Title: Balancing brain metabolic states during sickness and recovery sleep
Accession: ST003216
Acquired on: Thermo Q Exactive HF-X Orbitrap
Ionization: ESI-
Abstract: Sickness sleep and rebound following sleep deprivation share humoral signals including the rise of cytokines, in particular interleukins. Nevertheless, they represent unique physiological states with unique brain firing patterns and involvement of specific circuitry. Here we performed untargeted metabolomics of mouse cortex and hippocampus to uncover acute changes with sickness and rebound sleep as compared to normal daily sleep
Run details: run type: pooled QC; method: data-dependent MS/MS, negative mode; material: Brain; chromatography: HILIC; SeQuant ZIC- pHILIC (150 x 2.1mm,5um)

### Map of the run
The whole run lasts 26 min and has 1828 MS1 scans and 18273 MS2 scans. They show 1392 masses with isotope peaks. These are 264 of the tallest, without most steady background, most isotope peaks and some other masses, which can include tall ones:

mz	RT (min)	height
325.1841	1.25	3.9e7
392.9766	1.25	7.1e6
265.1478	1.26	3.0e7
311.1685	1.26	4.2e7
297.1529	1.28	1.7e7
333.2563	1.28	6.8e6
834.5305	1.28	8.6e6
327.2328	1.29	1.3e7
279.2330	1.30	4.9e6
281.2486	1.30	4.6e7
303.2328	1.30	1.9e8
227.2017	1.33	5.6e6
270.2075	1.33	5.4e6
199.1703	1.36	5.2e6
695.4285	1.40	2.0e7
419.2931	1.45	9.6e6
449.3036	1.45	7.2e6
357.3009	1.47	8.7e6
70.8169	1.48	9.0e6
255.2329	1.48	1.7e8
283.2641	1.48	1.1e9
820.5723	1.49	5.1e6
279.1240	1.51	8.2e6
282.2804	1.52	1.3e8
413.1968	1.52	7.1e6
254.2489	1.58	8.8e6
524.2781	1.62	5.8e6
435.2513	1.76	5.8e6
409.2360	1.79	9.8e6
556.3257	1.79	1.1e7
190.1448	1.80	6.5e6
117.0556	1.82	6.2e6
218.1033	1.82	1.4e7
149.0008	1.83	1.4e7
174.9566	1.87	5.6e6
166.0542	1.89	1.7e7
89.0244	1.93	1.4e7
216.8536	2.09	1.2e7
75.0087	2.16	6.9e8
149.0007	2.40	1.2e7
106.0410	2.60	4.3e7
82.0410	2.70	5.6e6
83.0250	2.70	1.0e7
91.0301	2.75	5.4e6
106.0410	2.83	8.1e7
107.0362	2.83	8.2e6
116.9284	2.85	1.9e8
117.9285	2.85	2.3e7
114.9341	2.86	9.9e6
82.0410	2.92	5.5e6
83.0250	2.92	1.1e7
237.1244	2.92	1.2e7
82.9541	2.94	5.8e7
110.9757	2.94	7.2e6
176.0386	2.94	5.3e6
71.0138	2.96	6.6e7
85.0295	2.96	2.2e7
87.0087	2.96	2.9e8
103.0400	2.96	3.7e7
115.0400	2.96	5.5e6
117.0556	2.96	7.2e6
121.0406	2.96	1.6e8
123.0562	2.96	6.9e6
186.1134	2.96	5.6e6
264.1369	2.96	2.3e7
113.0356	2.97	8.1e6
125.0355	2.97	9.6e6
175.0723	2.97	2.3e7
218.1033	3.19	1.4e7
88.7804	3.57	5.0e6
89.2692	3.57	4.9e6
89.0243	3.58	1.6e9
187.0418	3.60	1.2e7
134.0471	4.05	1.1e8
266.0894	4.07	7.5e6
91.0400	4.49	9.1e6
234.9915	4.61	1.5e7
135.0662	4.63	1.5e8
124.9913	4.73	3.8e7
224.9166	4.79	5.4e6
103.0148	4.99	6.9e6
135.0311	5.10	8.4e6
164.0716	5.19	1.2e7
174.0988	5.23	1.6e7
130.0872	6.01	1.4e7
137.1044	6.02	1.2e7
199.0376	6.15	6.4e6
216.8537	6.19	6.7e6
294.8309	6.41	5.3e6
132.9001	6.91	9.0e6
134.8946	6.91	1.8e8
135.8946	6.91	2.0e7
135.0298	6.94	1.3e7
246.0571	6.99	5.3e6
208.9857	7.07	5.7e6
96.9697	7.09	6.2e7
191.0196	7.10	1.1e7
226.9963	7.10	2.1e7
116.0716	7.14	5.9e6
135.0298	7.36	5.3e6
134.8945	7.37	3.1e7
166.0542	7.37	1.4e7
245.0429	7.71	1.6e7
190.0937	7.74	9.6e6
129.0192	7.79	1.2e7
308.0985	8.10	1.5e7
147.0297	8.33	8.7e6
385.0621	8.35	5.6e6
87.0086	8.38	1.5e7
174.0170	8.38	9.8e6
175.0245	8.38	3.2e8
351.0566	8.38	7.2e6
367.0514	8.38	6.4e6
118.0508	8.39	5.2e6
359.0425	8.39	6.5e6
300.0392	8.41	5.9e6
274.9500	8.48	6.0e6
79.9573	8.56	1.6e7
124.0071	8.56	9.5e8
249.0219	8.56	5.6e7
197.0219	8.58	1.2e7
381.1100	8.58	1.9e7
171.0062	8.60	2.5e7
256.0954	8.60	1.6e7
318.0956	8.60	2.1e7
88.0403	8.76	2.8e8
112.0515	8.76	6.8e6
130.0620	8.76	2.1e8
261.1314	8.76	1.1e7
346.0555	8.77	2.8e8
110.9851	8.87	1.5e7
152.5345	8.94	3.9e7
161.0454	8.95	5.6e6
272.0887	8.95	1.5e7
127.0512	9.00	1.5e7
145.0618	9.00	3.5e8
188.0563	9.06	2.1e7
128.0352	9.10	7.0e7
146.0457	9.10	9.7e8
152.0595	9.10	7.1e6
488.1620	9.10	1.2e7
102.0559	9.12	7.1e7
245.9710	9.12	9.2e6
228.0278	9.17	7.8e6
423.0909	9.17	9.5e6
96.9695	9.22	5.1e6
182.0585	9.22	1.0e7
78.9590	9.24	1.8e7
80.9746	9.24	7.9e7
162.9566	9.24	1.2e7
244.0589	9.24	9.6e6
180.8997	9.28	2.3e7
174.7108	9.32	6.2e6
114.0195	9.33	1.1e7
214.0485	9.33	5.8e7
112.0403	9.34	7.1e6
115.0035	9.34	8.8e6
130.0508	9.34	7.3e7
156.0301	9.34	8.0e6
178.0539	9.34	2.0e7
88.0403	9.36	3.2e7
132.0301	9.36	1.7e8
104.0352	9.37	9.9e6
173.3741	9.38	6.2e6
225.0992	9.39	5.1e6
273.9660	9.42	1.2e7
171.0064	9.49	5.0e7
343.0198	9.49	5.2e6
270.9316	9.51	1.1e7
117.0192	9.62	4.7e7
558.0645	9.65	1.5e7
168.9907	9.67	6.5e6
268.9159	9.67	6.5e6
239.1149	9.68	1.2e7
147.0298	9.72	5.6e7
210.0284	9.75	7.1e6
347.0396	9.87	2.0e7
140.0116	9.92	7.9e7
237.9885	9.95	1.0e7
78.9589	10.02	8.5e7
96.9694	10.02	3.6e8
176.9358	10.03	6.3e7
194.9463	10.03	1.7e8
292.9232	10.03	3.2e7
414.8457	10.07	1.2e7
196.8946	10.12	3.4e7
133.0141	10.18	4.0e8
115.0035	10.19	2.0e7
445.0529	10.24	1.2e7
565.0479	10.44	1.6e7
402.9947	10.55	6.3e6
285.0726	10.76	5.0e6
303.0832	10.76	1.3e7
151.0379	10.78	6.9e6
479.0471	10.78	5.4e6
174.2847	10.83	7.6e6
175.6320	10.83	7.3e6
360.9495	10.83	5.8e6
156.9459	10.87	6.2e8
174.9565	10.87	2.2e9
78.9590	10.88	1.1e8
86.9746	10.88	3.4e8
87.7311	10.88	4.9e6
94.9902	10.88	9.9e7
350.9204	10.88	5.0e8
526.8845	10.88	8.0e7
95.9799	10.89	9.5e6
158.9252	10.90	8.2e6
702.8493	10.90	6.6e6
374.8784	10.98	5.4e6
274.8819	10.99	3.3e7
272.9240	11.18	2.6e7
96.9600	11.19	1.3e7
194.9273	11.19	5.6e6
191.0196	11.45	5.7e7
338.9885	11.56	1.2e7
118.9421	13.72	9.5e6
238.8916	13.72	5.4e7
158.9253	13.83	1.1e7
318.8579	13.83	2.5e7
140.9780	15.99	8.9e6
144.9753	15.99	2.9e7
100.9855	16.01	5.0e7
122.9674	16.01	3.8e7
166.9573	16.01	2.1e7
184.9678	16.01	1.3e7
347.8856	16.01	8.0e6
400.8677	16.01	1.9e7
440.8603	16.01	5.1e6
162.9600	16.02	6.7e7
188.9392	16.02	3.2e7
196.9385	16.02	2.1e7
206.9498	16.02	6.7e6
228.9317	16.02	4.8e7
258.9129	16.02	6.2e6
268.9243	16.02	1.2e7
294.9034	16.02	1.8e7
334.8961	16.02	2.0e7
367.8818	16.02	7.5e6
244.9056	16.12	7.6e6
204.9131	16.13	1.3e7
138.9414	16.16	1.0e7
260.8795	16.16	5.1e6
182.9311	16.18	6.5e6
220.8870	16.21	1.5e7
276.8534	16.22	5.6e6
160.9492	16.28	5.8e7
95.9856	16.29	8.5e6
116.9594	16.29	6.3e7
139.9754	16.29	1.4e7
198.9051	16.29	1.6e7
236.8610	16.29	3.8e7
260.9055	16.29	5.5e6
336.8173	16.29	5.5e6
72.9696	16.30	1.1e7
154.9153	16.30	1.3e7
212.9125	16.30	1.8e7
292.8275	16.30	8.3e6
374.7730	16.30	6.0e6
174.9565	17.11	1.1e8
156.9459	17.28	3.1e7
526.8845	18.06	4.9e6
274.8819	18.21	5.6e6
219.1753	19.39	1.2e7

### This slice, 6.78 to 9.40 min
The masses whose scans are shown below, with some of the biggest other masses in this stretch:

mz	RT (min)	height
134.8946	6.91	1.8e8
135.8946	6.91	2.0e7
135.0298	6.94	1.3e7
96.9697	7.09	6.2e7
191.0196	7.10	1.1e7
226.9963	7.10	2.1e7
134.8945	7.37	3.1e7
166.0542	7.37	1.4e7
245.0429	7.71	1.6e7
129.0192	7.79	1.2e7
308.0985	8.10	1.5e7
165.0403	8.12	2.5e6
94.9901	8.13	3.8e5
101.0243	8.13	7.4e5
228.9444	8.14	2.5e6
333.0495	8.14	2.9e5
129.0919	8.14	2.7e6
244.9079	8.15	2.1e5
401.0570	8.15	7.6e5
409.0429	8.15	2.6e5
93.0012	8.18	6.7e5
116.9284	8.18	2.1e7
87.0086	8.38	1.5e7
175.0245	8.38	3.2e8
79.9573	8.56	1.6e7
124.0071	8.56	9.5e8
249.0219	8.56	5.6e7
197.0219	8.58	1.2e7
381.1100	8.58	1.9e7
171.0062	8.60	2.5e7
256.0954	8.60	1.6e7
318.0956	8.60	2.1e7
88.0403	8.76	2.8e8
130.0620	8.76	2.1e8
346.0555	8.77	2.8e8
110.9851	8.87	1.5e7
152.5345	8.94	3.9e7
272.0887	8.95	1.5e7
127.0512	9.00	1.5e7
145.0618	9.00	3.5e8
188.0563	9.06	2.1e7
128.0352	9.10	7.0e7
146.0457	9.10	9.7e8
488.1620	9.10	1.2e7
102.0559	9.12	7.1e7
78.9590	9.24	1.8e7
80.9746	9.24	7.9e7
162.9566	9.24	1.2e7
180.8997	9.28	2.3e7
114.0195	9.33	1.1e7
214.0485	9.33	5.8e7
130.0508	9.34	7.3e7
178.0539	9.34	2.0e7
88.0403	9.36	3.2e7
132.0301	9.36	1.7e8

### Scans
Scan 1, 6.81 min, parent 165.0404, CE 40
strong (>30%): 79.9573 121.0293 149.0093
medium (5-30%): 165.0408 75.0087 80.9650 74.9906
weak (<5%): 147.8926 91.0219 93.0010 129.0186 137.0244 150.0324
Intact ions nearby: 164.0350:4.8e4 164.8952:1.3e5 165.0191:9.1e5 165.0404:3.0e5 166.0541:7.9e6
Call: Ion formula C5H9O6-; adduct and structure open. A better scan would help confirm this. The spectrum may be mixed.

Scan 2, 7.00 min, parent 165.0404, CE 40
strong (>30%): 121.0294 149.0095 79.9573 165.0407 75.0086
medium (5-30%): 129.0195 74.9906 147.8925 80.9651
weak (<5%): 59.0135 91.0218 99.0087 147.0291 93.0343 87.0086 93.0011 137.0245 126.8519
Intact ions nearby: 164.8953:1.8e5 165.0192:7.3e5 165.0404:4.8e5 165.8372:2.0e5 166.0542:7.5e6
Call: Ion formula C5H9O6-; adduct and structure open. The spectrum may be mixed.

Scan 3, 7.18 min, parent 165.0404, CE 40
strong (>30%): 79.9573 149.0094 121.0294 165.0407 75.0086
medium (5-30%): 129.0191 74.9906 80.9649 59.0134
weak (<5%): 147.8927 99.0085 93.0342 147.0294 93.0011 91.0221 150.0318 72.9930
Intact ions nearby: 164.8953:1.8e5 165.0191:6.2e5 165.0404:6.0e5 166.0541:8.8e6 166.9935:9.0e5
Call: Ion formula C5H9O6-; adduct and structure open. The spectrum may be mixed.

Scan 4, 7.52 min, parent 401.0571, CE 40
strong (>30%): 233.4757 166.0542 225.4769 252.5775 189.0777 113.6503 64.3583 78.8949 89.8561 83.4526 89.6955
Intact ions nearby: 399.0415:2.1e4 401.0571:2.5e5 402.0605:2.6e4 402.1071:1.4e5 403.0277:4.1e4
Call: Tentative composition C12H17O15-. Another ion of the same compound would help confirm this. Much of the strong signal is not assigned to this ion.

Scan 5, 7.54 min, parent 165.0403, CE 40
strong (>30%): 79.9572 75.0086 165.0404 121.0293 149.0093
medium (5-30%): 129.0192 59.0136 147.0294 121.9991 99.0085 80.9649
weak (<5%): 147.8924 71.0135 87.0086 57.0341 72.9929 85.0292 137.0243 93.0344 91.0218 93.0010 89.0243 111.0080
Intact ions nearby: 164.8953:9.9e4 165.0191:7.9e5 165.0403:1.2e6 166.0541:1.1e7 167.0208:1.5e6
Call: Ion formula C5H9O6-; adduct and structure open. Estimated probability 1.00. Class: Organooxygen compounds.
Peaks: 165.0404: C5H9O6- (precursor) | 149.0093: C4H5O6- (loss of CH4) | 147.0294: C5H7O5- (loss of H2O) | 129.0192: C5H5O4- (loss of 2 H2O) | 99.0085: C4H3O3- | 87.0086: C3H3O3- (loss of C2H6O3) | 75.0086: C2H3O3- (loss of C3H6O3) | 71.0135: C3H3O2- (loss of C2H6O4) | 59.0136: C2H3O2- (loss of C3H6O4)

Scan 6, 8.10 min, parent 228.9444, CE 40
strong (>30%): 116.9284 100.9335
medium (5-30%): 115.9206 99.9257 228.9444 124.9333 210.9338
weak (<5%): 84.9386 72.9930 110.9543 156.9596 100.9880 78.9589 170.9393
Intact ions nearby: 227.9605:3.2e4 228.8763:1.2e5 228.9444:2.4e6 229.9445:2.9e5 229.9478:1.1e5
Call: Reads as inorganic or metal-containing ion. Estimated probability 0.80.

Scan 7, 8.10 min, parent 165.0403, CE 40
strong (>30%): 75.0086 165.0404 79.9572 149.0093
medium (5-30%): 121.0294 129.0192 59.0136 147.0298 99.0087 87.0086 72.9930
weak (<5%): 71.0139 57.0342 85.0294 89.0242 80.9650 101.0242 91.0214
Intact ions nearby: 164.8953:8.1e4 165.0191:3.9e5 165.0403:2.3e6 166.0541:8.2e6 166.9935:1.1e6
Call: Tentatively Xylonic acid, O=C(O)C(O)C(O)C(O)CO (C5H10O6, [M-H]-). Estimated probability 0.70. Class: Organooxygen compounds.
Candidates for C5H10O6 [M-H]-, with the chance of each: Xylonic acid, O=C(O)C(O)C(O)C(O)CO, p=0.70 | something else, p=0.30
Peaks: 165.0404: C5H9O6- (precursor) | 149.0093: C4H5O6- (loss of CH4) | 147.0298: C5H7O5- (loss of H2O) | 129.0192: C5H5O4- (loss of 2 H2O) | 99.0087: C4H3O3- | 87.0086: C3H3O3- (loss of C2H6O3) | 75.0086: C2H3O3- (loss of C3H6O3) | 72.9930: C2HO3- (loss of C3H8O3) | 71.0139: C3H3O2- (loss of C2H6O4) | 59.0136: C2H3O2- (loss of C3H6O4)

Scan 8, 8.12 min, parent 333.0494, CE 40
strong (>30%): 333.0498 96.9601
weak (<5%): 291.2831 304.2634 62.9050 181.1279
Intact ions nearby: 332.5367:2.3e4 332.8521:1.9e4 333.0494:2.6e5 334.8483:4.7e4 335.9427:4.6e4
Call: Tentative composition C9H17O11S-. Estimated probability 0.51.
Peaks: 333.0498: C9H17O11S- (precursor) | 96.9601: HO4S-

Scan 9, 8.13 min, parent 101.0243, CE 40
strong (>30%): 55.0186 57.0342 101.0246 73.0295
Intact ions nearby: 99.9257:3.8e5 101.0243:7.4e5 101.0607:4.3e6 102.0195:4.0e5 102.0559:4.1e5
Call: Ion formula C4H5O3-; adduct and structure open. Possibly formed in the source. Estimated probability 1.00.
Peaks: 101.0246: C4H5O3- (precursor) | 73.0295: C3H5O2- (loss of CO) | 57.0342: C3H5O- (loss of CO2) | 55.0186: C3H3O- (loss of CH2O2)

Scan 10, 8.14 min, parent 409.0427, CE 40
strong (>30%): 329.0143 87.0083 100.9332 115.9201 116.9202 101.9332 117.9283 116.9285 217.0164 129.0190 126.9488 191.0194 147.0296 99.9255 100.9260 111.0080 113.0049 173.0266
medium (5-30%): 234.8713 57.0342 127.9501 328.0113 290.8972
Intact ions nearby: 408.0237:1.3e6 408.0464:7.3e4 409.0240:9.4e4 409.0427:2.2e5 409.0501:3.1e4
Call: Not annotated.

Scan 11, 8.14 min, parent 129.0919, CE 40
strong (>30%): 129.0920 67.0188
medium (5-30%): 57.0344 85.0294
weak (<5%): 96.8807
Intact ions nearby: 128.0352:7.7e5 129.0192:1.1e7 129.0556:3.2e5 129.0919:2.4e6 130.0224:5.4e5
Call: Ion C7H13O2-, likely [M-H]- of C7H14O2; structure open. Estimated probability 0.98. Class: Fatty Acyls.
Peaks: 129.0920: C7H13O2- (precursor) | 85.0294: C4H5O2- (loss of C3H8) | 67.0188: C4H3O- | 57.0344: C3H5O- (loss of C4H8O)

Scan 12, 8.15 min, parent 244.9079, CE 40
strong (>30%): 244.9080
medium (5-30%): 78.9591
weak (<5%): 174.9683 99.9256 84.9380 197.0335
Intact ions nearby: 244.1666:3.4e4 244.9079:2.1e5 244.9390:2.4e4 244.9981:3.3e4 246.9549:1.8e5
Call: Tentative composition C8Cl3N2O-.

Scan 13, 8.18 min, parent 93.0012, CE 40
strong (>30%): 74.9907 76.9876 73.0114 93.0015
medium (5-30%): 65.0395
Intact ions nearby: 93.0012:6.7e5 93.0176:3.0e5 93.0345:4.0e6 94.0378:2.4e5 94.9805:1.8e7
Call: Tentative composition C2H5O2S-. Another ion of the same compound would help confirm this. The spectrum may be mixed.

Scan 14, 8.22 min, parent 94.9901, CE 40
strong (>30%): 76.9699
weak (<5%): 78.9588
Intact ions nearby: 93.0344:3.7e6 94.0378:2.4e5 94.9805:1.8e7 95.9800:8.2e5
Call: Tentative composition CH4O3P-. Much of the strong signal is not assigned to this ion. The spectrum may be mixed.

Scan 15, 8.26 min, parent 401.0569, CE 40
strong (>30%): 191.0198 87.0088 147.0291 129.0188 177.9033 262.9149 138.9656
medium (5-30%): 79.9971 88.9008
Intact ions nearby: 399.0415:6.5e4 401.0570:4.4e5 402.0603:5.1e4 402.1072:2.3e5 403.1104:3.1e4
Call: Ion C12H17O15-, likely [M-H]- of C12H18O15; structure open. Estimated probability 0.74.
Peaks: 191.0198: C6H7O7- | 147.0291: C5H7O5- | 129.0188: C5H5O4- | 87.0088: C3H3O3-

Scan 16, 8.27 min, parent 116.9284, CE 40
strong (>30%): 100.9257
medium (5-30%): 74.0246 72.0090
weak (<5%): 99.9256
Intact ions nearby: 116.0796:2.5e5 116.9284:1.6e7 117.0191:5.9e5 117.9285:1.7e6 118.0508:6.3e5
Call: Not annotated.

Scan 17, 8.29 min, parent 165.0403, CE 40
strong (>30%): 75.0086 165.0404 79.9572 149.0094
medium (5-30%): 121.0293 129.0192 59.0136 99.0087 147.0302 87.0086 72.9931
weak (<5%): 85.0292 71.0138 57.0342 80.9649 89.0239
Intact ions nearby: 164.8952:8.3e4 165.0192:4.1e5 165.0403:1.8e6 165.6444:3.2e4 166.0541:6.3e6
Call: Tentatively Xylonic acid, O=C(O)C(O)C(O)C(O)CO (C5H10O6, [M-H]-). Estimated probability 0.70. Class: Organooxygen compounds.
Candidates for C5H10O6 [M-H]-, with the chance of each: Xylonic acid, O=C(O)C(O)C(O)C(O)CO, p=0.70 | something else, p=0.30
Peaks: 165.0404: C5H9O6- (precursor) | 149.0094: C4H5O6- (loss of CH4) | 147.0302: C5H7O5- (loss of H2O) | 129.0192: C5H5O4- (loss of 2 H2O) | 99.0087: C4H3O3- | 87.0086: C3H3O3- (loss of C2H6O3) | 85.0292: C4H5O2- (loss of CH4O4) | 75.0086: C2H3O3- (loss of C3H6O3) | 72.9931: C2HO3- (loss of C3H8O3) | 59.0136: C2H3O2- (loss of C3H6O4)

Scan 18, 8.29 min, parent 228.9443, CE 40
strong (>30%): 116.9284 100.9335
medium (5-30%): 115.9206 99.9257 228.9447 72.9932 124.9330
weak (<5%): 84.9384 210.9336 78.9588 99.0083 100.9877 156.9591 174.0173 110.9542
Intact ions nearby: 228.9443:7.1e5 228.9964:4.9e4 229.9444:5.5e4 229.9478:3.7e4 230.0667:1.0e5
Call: Reads as inorganic or metal-containing ion. Estimated probability 0.80.

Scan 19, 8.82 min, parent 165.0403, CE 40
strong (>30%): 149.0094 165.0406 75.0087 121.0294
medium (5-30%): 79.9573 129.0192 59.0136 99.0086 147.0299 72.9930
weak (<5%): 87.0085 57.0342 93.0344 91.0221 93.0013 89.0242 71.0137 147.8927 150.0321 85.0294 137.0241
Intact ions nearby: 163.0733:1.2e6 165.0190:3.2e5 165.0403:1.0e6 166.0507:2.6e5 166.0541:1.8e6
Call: Tentatively Xylonic acid, O=C(O)C(O)C(O)C(O)CO (C5H10O6, [M-H]-). Estimated probability 0.70. Class: Organooxygen compounds.
Candidates for C5H10O6 [M-H]-, with the chance of each: Xylonic acid, O=C(O)C(O)C(O)C(O)CO, p=0.70 | something else, p=0.30
Peaks: 165.0406: C5H9O6- (precursor) | 149.0094: C4H5O6- (loss of CH4) | 147.0299: C5H7O5- (loss of H2O) | 129.0192: C5H5O4- (loss of 2 H2O) | 99.0086: C4H3O3- | 87.0085: C3H3O3- (loss of C2H6O3) | 75.0087: C2H3O3- (loss of C3H6O3) | 72.9930: C2HO3- (loss of C3H8O3) | 59.0136: C2H3O2- (loss of C3H6O4)

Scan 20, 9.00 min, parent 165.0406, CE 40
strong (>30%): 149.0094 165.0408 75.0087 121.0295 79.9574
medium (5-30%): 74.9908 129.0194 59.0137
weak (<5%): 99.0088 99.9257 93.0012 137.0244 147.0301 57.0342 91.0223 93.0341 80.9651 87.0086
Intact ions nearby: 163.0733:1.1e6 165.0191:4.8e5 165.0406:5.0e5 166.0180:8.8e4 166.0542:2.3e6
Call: Tentatively Xylonic acid, O=C(O)C(O)C(O)C(O)CO (C5H10O6, [M-H]-). Estimated probability 0.70. Class: Organooxygen compounds.
Candidates for C5H10O6 [M-H]-, with the chance of each: Xylonic acid, O=C(O)C(O)C(O)C(O)CO, p=0.70 | something else, p=0.30
Peaks: 165.0408: C5H9O6- (precursor) | 149.0094: C4H5O6- (loss of CH4) | 129.0194: C5H5O4- (loss of 2 H2O) | 99.0088: C4H3O3- | 75.0087: C2H3O3- (loss of C3H6O3) | 59.0137: C2H3O2- (loss of C3H6O4)

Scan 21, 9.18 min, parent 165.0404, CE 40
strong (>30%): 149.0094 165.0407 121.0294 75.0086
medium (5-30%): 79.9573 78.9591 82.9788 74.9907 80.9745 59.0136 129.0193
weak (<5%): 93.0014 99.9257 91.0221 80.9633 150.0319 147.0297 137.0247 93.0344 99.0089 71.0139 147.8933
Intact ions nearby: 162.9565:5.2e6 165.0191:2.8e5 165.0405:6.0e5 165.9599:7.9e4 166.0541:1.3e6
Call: Tentatively Xylonic acid, O=C(O)C(O)C(O)C(O)CO (C5H10O6, [M-H]-). Estimated probability 0.69. Class: Organooxygen compounds.
Candidates for C5H10O6 [M-H]-, with the chance of each: Xylonic acid, O=C(O)C(O)C(O)C(O)CO, p=0.69 | something else, p=0.31
Peaks: 165.0407: C5H9O6- (precursor) | 149.0094: C4H5O6- (loss of CH4) | 129.0193: C5H5O4- (loss of 2 H2O) | 75.0086: C2H3O3- (loss of C3H6O3) | 59.0136: C2H3O2- (loss of C3H6O4)

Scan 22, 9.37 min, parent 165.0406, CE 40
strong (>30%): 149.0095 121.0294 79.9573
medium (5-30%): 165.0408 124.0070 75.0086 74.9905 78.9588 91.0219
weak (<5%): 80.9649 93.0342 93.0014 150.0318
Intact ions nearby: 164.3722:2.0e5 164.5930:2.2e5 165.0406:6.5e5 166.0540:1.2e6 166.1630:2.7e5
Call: Tentatively Xylonic acid, O=C(O)C(O)C(O)C(O)CO (C5H10O6, [M-H]-). A better scan would help confirm this. Estimated probability 0.55.
Candidates for C5H10O6 [M-H]-, with the chance of each: Xylonic acid, O=C(O)C(O)C(O)C(O)CO, p=0.55 | something else, p=0.45
Peaks: 165.0408: C5H9O6- (precursor) | 149.0095: C4H5O6- (loss of CH4) | 75.0086: C2H3O3- (loss of C3H6O3)

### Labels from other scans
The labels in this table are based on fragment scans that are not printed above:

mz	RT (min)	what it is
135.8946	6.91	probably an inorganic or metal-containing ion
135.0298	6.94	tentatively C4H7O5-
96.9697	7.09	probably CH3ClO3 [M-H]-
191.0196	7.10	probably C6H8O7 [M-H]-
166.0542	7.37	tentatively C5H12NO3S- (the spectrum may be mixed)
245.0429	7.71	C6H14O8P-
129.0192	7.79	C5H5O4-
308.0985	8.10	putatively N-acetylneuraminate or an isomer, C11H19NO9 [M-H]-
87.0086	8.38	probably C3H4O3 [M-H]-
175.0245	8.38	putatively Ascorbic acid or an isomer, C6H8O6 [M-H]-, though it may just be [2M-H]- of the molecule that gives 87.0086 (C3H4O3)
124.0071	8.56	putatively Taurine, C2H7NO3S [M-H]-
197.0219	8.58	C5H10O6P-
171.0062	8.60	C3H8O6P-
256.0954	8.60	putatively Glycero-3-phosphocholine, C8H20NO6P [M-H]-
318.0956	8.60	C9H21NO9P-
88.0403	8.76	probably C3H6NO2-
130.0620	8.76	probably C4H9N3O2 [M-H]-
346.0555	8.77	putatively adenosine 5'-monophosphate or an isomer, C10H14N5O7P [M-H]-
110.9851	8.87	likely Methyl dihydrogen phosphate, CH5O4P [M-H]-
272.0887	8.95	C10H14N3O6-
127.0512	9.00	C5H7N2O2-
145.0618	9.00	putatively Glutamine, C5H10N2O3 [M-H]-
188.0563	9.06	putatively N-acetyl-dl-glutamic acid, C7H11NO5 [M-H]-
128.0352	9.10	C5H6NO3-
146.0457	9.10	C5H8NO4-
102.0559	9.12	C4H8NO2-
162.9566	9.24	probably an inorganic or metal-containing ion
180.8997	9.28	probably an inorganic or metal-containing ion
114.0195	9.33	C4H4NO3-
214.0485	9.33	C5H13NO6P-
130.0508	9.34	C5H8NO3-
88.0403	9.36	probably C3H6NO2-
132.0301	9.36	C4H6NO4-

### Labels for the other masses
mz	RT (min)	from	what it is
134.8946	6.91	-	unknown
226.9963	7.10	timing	probably [M+Cl]- of the molecule that gives 191.0196 (C6H8O7)
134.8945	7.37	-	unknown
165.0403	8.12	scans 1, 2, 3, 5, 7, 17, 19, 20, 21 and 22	tentatively Xylonic acid, C5H10O6 [M-H]-
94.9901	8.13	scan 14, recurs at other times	tentatively CH4O3P- (the spectrum may be mixed) (perhaps background, or a peak's tail)
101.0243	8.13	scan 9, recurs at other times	C4H5O3- (perhaps background, or a peak's tail)
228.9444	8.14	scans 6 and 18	probably an inorganic or metal-containing ion
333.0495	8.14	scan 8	tentatively C9H17O11S-
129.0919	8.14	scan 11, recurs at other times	probably C7H14O2 [M-H]- (perhaps background, or a peak's tail)
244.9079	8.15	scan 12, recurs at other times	tentatively C8Cl3N2O- (perhaps background, or a peak's tail)
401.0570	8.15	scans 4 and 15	probably C12H18O15 [M-H]-
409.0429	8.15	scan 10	unknown
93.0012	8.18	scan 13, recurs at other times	tentatively C2H5O2S- (the spectrum may be mixed) (perhaps background, or a peak's tail)
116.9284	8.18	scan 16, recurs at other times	unknown (perhaps background, or a peak's tail)
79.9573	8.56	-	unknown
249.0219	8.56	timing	probably [2M-H]- of the molecule that gives 124.0071 (putatively Taurine)
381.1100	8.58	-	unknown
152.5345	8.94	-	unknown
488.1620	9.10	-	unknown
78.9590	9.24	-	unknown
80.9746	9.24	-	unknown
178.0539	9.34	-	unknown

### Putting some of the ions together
- At 7.10 min, 2 masses probably come from one molecule, C6H8O7: 191.0196 [M-H]- and 226.9963 [M+Cl]-.
- At 8.56 min, 2 masses probably come from one molecule, putatively Taurine (C2H7NO3S): 124.0071 [M-H]- and 249.0219 [2M-H]-.